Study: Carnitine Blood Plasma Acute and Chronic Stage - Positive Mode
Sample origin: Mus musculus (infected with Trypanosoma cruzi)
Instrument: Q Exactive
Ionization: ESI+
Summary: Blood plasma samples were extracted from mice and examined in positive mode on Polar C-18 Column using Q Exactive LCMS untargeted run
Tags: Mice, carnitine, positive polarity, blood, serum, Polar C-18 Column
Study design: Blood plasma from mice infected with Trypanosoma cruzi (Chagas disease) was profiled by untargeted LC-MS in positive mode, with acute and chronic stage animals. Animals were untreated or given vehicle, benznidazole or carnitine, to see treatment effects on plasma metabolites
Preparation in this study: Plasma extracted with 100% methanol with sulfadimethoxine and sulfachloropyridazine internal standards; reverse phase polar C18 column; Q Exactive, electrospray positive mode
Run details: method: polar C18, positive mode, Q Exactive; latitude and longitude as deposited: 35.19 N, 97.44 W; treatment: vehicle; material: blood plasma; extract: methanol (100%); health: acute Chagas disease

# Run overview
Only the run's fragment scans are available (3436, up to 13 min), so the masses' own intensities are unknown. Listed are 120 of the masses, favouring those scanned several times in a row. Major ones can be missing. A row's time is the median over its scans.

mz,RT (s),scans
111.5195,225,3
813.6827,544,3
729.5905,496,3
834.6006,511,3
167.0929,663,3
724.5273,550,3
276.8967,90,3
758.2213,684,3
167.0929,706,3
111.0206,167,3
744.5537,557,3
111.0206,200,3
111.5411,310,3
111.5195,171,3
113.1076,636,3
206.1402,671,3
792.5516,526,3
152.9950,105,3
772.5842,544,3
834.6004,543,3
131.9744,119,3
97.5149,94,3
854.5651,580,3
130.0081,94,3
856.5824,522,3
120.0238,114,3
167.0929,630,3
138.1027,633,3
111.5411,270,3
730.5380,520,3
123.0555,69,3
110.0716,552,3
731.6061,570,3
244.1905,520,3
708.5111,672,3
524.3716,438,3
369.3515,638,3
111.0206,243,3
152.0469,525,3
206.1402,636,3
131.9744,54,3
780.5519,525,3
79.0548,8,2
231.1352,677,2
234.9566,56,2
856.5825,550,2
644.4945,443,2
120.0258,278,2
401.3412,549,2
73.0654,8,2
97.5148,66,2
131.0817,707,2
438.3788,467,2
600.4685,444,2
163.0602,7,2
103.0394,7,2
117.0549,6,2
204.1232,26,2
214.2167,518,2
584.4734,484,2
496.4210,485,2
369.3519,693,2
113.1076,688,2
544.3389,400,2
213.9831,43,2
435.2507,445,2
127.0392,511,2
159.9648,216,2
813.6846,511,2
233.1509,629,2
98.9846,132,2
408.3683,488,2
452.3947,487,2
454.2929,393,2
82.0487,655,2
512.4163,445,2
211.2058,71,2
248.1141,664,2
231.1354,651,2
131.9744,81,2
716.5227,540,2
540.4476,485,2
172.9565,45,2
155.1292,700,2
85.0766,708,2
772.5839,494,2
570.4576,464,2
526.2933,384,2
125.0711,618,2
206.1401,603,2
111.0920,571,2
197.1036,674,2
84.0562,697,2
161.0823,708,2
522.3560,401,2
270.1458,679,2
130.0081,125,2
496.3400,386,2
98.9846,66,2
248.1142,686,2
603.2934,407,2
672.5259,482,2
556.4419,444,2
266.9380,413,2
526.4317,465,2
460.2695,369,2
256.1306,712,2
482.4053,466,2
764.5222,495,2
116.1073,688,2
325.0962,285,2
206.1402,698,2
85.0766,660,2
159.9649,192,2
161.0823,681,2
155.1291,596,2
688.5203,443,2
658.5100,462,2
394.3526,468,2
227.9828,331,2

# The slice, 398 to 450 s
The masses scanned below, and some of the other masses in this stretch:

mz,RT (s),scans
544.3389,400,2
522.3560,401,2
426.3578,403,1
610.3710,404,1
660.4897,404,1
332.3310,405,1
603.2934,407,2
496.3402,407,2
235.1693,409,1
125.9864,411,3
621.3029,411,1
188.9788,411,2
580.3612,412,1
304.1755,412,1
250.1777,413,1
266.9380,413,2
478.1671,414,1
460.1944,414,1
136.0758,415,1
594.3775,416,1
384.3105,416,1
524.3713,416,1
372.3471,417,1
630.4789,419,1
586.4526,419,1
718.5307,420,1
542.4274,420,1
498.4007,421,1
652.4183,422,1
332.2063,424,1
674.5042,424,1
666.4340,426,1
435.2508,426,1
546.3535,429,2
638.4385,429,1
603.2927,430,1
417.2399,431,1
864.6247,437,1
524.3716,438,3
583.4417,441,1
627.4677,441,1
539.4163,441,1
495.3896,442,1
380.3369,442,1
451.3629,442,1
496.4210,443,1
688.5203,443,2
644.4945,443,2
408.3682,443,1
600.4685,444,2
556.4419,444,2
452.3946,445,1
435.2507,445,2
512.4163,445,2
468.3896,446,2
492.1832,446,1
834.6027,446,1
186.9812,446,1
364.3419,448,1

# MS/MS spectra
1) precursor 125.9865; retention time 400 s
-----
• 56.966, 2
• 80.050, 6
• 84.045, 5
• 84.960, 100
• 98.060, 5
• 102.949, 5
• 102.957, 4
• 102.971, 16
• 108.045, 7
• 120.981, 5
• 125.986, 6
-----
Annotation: Reads as calcium adduct ion (CaC3H4NO2+).

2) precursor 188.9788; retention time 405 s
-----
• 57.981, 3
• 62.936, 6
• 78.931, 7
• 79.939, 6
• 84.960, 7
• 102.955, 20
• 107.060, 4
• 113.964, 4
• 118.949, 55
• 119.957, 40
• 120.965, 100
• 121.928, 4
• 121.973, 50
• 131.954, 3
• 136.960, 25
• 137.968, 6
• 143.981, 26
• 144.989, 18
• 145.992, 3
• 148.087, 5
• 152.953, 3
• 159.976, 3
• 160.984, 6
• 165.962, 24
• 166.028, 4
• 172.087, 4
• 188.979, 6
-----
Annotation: Likely inorganic or metal-containing ion.

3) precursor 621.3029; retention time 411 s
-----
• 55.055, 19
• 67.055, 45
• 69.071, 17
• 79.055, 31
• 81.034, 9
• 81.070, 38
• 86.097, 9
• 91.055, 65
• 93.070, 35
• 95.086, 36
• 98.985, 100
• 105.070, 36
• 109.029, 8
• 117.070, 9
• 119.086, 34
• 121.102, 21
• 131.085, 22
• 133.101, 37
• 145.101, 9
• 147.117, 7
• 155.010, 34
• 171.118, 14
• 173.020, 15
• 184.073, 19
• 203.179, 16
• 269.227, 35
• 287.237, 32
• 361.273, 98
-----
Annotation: A weak lead: LPI 20:4, C29H49O12P, [M+H]+.
Peak assignments:
- m/z 55.055 C4H7+
- m/z 67.055 C5H7+
- m/z 69.071 C5H9+
- m/z 79.055 C6H7+
- m/z 81.034 C5H5O+
- m/z 81.070 C6H9+
- m/z 91.055 C7H7+
- m/z 93.070 C7H9+
- m/z 95.086 C7H11+
- m/z 98.985 H4O4P+
- m/z 105.070 C8H9+
- m/z 109.029 C6H5O2+
- m/z 117.070 C9H9+
- m/z 119.086 C9H11+
- m/z 121.102 C9H13+
- m/z 131.085 C10H11+
- m/z 133.101 C10H13+
- m/z 145.101 C11H13+
- m/z 147.117 C11H15+
- m/z 155.010 C3H8O5P+
- m/z 171.118 C13H15+
- m/z 203.179 C15H23+
- m/z 269.227 C20H29+
- m/z 287.237 C20H31O+
- m/z 361.273 C23H37O3+

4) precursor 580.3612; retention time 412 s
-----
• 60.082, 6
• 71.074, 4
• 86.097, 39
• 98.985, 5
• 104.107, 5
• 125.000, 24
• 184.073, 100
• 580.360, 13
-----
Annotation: Ion C28H55NO9P+, likely [M+H]+ of C28H54NO9P; structure open. Likely class: Glycerophospholipids.
Peak assignments:
- m/z 60.082 C3H10N+
- m/z 86.097 C5H12N+
- m/z 98.985 H4O4P+
- m/z 104.107 C5H14NO+
- m/z 125.000 C2H6O4P+
- m/z 184.073 C5H15NO4P+
- m/z 580.360 C28H55NO9P+ (precursor)

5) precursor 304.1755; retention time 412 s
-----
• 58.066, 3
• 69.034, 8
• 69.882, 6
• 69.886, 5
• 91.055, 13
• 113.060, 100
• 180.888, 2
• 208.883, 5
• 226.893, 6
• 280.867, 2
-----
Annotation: Likely C=C(C)C(=O)OCCOCCOCCOC(=O)C(=C)C (C14H22O6, [M+NH4]+).
Ranked candidates for C14H22O6 [M+NH4]+:
- C=C(C)C(=O)OCCOCCOCCOC(=O)C(=C)C 73%
- something else 27%
Peak assignments:
- m/z 69.034 C4H5O+ (*C(=O)C(=C)C)
- m/z 91.055 C7H7+
- m/z 113.060 C6H9O2+ (*CCOC(=O)C(=C)C)

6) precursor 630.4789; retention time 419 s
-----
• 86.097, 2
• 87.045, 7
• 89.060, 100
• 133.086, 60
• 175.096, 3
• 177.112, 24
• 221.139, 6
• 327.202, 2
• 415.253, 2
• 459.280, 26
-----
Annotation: [M+NH4]+ of C31H64O11; a weak lead is CCCCCCCCCCCOCCOCCOCCOCCOCCOCCOCCOCCOCCOCCO or something close to it. Likely class: Organooxygen compounds.
Peak assignments:
- m/z 87.045 C4H7O2+
- m/z 89.060 C4H9O2+
- m/z 133.086 C6H13O3+
- m/z 177.112 C8H17O4+
- m/z 221.139 C10H21O5+
- m/z 459.280 C20H43O11+

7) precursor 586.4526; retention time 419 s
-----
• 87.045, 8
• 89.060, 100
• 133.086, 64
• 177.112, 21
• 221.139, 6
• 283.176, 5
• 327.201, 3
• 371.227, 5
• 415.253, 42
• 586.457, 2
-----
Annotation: Ion C29H64NO10+, likely [M+NH4]+ of C29H60O10; structure open. Likely class: Organooxygen compounds.
Ranked candidates for C29H60O10 [M+NH4]+:
- CCCCCCCCCCCOCCOCCOCCOCCOCCOCCOCCOCCOCCO 17%
- CCCCCCCCCC(C)OCCOCCOCCOCCOCCOCCOCCOCCOCCO (in silico) 5%
- something else 78%
Peak assignments:
- m/z 87.045 C4H7O2+
- m/z 89.060 C4H9O2+
- m/z 133.086 C6H13O3+
- m/z 177.112 C8H17O4+
- m/z 221.139 C10H21O5+
- m/z 283.176 C12H27O7+
- m/z 371.227 C16H35O9+
- m/z 415.253 C18H39O10+
- m/z 586.457 C29H64NO10+ (precursor)

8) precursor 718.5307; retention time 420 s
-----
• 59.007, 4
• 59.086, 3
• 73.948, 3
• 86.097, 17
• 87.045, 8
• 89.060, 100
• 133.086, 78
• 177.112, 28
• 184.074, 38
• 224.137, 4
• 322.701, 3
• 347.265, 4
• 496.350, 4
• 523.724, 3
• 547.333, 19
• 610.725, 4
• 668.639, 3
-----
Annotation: Small ions: 89.060 C4H9O2+, 87.045 C4H7O2+, 86.097 C5H12N+. Possible markers: 89.060 (polyethylene glycol unit). No confident formula. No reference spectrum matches.

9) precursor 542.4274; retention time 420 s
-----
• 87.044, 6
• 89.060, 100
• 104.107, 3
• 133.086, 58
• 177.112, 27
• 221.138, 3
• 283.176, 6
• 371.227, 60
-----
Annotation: Ion C27H60NO9+, likely [M+NH4]+ of C27H56O9; structure open. Likely class: Organooxygen compounds.
Ranked candidates for C27H56O9 [M+NH4]+:
- CCCCCCCCCCCOCCOCCOCCOCCOCCOCCOCCOCCO 18%
- CCCCCCCCCC(C)OCCOCCOCCOCCOCCOCCOCCOCCO (in silico) 10%
- CCCCCCCCC(CC)OCCOCCOCCOCCOCCOCCOCCOCCO (in silico) 4%
- something else 68%
Peak assignments:
- m/z 87.044 C4H7O2+
- m/z 89.060 C4H9O2+
- m/z 133.086 C6H13O3+
- m/z 177.112 C8H17O4+
- m/z 283.176 C12H27O7+
- m/z 371.227 C16H35O9+

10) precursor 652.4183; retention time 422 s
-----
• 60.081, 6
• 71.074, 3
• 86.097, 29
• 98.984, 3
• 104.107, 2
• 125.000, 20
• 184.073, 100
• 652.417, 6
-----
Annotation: Composition C32H63NO10P+; not identified further. Likely class: Glycerophospholipids.
Peak assignments:
- m/z 60.081 C3H10N+
- m/z 86.097 C5H12N+
- m/z 125.000 C2H6O4P+
- m/z 184.073 C5H15NO4P+
- m/z 652.417 C32H63NO10P+ (precursor)

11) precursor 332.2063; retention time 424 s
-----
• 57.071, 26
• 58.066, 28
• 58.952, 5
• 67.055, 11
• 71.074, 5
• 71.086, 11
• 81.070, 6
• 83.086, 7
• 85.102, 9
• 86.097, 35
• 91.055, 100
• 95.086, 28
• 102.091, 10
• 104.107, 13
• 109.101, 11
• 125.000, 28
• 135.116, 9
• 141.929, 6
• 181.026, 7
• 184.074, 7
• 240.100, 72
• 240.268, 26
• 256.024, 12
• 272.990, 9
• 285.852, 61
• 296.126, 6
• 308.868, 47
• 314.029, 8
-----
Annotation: Small ions: 109.101 C8H13+, 104.107 C5H14NO+, 95.086 C7H11+, 91.055 C7H7+, 86.097 C5H12N+, 85.102 C6H13+, 83.086 C6H11+, 81.070 C6H9+, 71.086 C5H11+, 67.055 C5H7+, 58.066 C3H8N+, 57.071 C4H9+. Possible markers: 91.055 (benzyl or tropylium). No confident formula. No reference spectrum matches.

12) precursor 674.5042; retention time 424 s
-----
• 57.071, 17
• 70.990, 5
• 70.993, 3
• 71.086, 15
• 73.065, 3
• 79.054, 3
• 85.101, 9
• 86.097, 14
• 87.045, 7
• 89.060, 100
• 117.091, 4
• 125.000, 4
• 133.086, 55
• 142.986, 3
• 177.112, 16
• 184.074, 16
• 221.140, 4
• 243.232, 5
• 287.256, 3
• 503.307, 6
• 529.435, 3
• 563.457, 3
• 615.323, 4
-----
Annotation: [M+NH4]+ of C33H68O12; a weak lead is CCCCCCCCCCCOCCOCCOCCOCCOCCOCCOCCOCCOCCOCCOCCO or something close to it. Likely class: Organooxygen compounds.
Peak assignments:
- m/z 57.071 C4H9+
- m/z 71.086 C5H11+
- m/z 85.101 C6H13+
- m/z 87.045 C4H7O2+
- m/z 89.060 C4H9O2+
- m/z 117.091 C6H13O2+
- m/z 133.086 C6H13O3+
- m/z 177.112 C8H17O4+
- m/z 221.140 C10H21O5+
- m/z 243.232 C15H31O2+
- m/z 503.307 C22H47O12+

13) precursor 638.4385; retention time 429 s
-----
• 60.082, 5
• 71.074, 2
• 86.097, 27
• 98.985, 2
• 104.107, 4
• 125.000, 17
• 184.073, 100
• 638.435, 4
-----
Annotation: Composition C32H65NO9P+; not identified further. Likely class: Glycerophospholipids.
Peak assignments:
- m/z 60.082 C3H10N+
- m/z 86.097 C5H12N+
- m/z 125.000 C2H6O4P+
- m/z 184.073 C5H15NO4P+
- m/z 638.435 C32H65NO9P+ (precursor)

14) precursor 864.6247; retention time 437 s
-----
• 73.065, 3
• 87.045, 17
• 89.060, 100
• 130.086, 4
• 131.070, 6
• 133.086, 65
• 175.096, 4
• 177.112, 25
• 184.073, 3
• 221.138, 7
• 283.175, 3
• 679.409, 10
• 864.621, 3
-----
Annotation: [M+NH4]+ of C42H86O16; a weak lead is CCCCCCCCCCCCOCCOCCOCCOCCOCCOCCOCCOCCOCCOCCOCCOCCOCCOCCOCCO or something close to it.
Peak assignments:
- m/z 87.045 C4H7O2+
- m/z 89.060 C4H9O2+
- m/z 131.070 C6H11O3+
- m/z 133.086 C6H13O3+
- m/z 177.112 C8H17O4+
- m/z 221.138 C10H21O5+
- m/z 864.621 C42H90NO16+ (precursor)

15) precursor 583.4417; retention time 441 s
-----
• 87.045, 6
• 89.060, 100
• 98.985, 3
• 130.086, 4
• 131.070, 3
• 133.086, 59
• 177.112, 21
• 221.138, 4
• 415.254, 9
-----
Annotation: [M+H]+ of C30H62O10: Polidocanol, CCCCCCCCCCCCOCCOCCOCCOCCOCCOCCOCCOCCOCCO, or an isomer much like it. Likely class: Organooxygen compounds.
Peak assignments:
- m/z 87.045 C4H7O2+
- m/z 89.060 C4H9O2+
- m/z 133.086 C6H13O3+
- m/z 177.112 C8H17O4+
- m/z 415.254 C18H39O10+

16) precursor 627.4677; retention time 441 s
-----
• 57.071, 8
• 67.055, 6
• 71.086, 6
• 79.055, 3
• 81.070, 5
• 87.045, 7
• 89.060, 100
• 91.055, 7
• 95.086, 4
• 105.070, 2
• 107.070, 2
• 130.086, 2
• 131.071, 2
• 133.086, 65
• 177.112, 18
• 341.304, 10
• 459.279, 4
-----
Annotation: Ion C32H67O11+, likely [M+H]+ of C32H66O11; structure open. Likely class: Organooxygen compounds.
Ranked candidates for C32H66O11 [M+H]+:
- CCCCCCCCCCCCOCCOCCOCCOCCOCCOCCOCCOCCOCCOCCO 50%
- CC(C)CC(C)CC(CC(C)C)OCCOCCOCCOCCOCCOCCOCCOCCOCCOCCO 5%
- something else 45%
Peak assignments:
- m/z 57.071 C4H9+
- m/z 67.055 C5H7+
- m/z 71.086 C5H11+
- m/z 81.070 C6H9+
- m/z 87.045 C4H7O2+
- m/z 89.060 C4H9O2+
- m/z 91.055 C7H7+
- m/z 95.086 C7H11+
- m/z 133.086 C6H13O3+
- m/z 177.112 C8H17O4+

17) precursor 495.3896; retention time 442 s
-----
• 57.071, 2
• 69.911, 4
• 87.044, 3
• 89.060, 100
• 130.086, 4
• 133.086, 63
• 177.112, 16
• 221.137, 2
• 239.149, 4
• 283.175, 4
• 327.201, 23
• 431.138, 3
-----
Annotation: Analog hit: Laureth-5 | CCCCCCCCCCCCOCCOCCOCCOCCOCCO | [M+H]+ | delta +88.0524 | +C4H8O2. Ion C26H55O8+, neutral C26H54O8. The formula is firmer than the structure.
Peak assignments:
- m/z 57.071 C4H9+
- m/z 89.060 C4H9O2+
- m/z 133.086 C6H13O3+
- m/z 177.112 C8H17O4+
- m/z 239.149 C10H23O6+
- m/z 283.175 C12H27O7+
- m/z 327.201 C14H31O8+

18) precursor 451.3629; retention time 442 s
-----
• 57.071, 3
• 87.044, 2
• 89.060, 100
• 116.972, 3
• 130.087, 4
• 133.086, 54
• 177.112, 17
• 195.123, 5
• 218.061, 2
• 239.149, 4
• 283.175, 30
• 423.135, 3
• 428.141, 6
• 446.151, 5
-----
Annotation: Ion C24H51O7+, likely [M+H]+ of C24H50O7; structure open. Likely class: Organooxygen compounds.
Ranked candidates for C24H50O7 [M+H]+:
- Hexaethylene glycol monododecyl ether, CCCCCCCCCCCCOCCOCCOCCOCCOCCOCCO 28%
- CCCCCCCCCCC(C)OCCOCCOCCOCCOCCOCCO (in silico) 6%
- something else 66%
Peak assignments:
- m/z 195.123 C8H19O5+
- m/z 283.175 C12H27O7+

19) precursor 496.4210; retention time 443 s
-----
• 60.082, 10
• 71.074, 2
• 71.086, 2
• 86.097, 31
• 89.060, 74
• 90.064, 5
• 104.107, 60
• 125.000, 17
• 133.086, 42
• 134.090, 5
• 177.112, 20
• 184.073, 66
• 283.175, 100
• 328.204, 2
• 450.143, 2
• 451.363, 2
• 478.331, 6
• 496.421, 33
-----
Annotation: Small ions: 104.107 C5H14NO+, 89.060 C4H9O2+, 86.097 C5H12N+, 60.082 C3H10N+. Possible markers: 104.107 (choline), 89.060 (polyethylene glycol unit). No confident formula. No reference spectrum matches.

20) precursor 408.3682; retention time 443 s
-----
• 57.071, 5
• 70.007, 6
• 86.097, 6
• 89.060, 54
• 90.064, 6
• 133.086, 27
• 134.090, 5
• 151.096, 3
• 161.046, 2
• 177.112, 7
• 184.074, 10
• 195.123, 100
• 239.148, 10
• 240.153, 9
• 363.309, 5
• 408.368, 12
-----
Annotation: Ion C22H50NO5+, likely [M+NH4]+ of C22H46O5; structure open. Likely class: Organooxygen compounds.
Ranked candidates for C22H46O5 [M+NH4]+:
- 2-[2-[2-(2-tetradecoxyethoxy)ethoxy]ethoxy]ethanol, CCCCCCCCCCCCCCOCCOCCOCCOCCO 15%
- CCCCCCCCCCCCC(C)OCCOCCOCCOCCO (in silico) 3%
- something else 82%
Peak assignments:
- m/z 57.071 C4H9+
- m/z 195.123 C8H19O5+
- m/z 408.368 C22H50NO5+ (precursor)

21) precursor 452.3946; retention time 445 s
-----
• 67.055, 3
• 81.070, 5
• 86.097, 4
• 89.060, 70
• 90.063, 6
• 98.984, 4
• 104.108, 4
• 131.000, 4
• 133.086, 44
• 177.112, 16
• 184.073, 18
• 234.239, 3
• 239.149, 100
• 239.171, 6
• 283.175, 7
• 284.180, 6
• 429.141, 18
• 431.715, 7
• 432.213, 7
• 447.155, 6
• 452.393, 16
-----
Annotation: Ion C24H54NO6+, likely [M+NH4]+ of C24H50O6; structure open. Likely class: Organooxygen compounds.
Peak assignments:
- m/z 81.070 C6H9+
- m/z 239.149 C10H23O6+
- m/z 452.393 C24H54NO6+ (precursor)

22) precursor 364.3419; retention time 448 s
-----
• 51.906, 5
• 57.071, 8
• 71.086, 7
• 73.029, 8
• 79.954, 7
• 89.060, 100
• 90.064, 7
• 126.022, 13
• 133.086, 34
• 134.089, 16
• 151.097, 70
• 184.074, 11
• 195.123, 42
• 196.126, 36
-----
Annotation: Ion C20H46NO4+, likely [M+NH4]+ of C20H42O4; structure open.
Ranked candidates for C20H42O4 [M+NH4]+:
- 2-[2-(2-tetradecoxyethoxy)ethoxy]ethanol, CCCCCCCCCCCCCCOCCOCCOCCO 30%
- 2-[2-(2-tetradecan-2-yloxyethoxy)ethoxy]ethanol, CCCCCCCCCCCCC(C)OCCOCCOCCO 5%
- something else 65%
Peak assignments:
- m/z 57.071 C4H9+
- m/z 71.086 C5H11+
- m/z 73.029 C3H5O2+
- m/z 151.097 C6H15O4+

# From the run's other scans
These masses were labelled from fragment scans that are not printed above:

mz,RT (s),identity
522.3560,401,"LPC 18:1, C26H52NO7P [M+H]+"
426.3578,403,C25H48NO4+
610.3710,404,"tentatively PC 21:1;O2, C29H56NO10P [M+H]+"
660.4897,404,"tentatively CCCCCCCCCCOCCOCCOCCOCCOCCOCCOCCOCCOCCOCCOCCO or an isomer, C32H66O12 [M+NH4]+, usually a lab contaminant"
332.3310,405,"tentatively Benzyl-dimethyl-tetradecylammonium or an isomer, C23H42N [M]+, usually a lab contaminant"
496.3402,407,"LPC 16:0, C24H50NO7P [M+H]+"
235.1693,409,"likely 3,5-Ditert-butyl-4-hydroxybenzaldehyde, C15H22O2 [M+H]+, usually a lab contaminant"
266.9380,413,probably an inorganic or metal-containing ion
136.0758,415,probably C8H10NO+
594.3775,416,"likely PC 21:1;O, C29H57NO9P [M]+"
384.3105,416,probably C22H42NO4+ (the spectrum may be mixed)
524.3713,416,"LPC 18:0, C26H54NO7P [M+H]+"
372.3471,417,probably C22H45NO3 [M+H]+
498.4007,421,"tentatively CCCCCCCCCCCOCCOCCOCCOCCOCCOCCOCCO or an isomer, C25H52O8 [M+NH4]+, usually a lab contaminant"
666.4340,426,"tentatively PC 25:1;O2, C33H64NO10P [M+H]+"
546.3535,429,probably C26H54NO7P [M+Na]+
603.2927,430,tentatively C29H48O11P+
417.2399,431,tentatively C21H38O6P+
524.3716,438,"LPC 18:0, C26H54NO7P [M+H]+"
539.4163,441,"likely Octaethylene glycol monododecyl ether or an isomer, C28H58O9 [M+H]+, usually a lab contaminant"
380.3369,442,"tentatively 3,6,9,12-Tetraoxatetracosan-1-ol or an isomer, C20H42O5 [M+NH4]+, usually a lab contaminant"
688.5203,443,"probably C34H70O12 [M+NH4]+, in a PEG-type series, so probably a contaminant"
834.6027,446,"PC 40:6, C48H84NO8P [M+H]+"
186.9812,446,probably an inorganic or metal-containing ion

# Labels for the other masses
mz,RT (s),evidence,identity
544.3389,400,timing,probably [M+Na]+ of the molecule that gives 522.3560 (LPC 18:1)
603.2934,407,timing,probably [M+H-H2O]+ of the molecule that gives 621.3029 (tentatively LPI 20:4)
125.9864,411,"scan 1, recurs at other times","probably a calcium adduct ion (perhaps background, or a peak's tail)"
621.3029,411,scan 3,"tentatively LPI 20:4, C29H49O12P [M+H]+"
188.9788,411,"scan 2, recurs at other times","probably an inorganic or metal-containing ion (perhaps background, or a peak's tail)"
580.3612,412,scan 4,probably C28H54NO9P [M+H]+
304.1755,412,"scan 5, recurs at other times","likely C=C(C)C(=O)OCCOCCOCCOC(=O)C(=C)C, C14H22O6 [M+NH4]+, usually a lab contaminant (perhaps background, or a peak's tail)"
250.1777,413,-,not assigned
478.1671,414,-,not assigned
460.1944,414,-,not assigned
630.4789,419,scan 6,"tentatively CCCCCCCCCCCOCCOCCOCCOCCOCCOCCOCCOCCOCCOCCO or an isomer, C31H64O11 [M+NH4]+, usually a lab contaminant"
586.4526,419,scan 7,"probably C29H60O10 [M+NH4]+, in a PEG-type series, so probably a contaminant"
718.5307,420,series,"probably a PEG-type polymer or detergent, one of a series 44.026 Da apart in neutral mass"
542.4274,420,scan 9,"probably C27H56O9 [M+NH4]+, in a PEG-type series, so probably a contaminant"
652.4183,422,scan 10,C32H63NO10P+
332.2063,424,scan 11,not assigned
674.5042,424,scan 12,"tentatively CCCCCCCCCCCOCCOCCOCCOCCOCCOCCOCCOCCOCCOCCOCCO or an isomer, C33H68O12 [M+NH4]+, usually a lab contaminant"
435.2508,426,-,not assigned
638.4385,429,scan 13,C32H65NO9P+
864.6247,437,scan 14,"tentatively CCCCCCCCCCCCOCCOCCOCCOCCOCCOCCOCCOCCOCCOCCOCCOCCOCCOCCOCCO or an isomer, C42H86O16 [M+NH4]+, usually a lab contaminant"
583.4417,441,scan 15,"Polidocanol or an isomer, C30H62O10 [M+H]+, usually a lab contaminant"
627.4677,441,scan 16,"probably C32H66O11 [M+H]+, in a PEG-type series, so probably a contaminant"
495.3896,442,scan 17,"probably C26H54O8 [M+H]+, in a PEG-type series, so probably a contaminant"
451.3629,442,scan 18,"probably C24H50O7 [M+H]+, in a PEG-type series, so probably a contaminant"
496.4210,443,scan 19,not assigned
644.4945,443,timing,"probably [M+NH4]+ of the molecule that gives 627.4677 (C32H66O11), in a PEG-type series, so probably a contaminant"
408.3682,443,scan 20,probably C22H46O5 [M+NH4]+
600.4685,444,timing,"probably [M+NH4]+ of the molecule that gives 583.4417 (Polidocanol or an isomer), usually a lab contaminant"
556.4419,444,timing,"probably [M+NH4]+ of the molecule that gives 539.4163 (likely Octaethylene glycol monododecyl ether or an isomer), usually a lab contaminant"
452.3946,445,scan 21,probably C24H50O6 [M+NH4]+
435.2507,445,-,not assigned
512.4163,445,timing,"probably [M+NH4]+ of the molecule that gives 495.3896 (C26H54O8), in a PEG-type series, so probably a contaminant"
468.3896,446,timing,"probably [M+NH4]+ of the molecule that gives 451.3629 (C24H50O7), in a PEG-type series, so probably a contaminant"
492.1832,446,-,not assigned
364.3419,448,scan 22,probably C20H42O4 [M+NH4]+

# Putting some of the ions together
- At 401 s, 2 masses probably come from one molecule, LPC 18:1 (C26H52NO7P): 522.3560 [M+H]+ and 544.3389 [M+Na]+.
- At 411 s, 2 masses probably come from one molecule, tentatively LPI 20:4 (C29H49O12P): 621.3029 [M+H]+ and 603.2934 [M+H-H2O]+.
- At 441 s, 2 masses probably come from one molecule, Polidocanol or an isomer (C30H62O10), usually a lab contaminant: 583.4417 [M+H]+ and 600.4685 [M+NH4]+.
- At 441 s, 2 masses probably come from one molecule, C32H66O11, in a PEG-type series, so probably a contaminant: 627.4677 [M+H]+ and 644.4945 [M+NH4]+.
- At 441 s, 2 masses probably come from one molecule, likely Octaethylene glycol monododecyl ether or an isomer (C28H58O9), usually a lab contaminant: 539.4163 [M+H]+ and 556.4419 [M+NH4]+.
- At 442 s, 2 masses probably come from one molecule, C26H54O8, in a PEG-type series, so probably a contaminant: 495.3896 [M+H]+ and 512.4163 [M+NH4]+.
- At 442 s, 2 masses probably come from one molecule, C24H50O7, in a PEG-type series, so probably a contaminant: 451.3629 [M+H]+ and 468.3896 [M+NH4]+.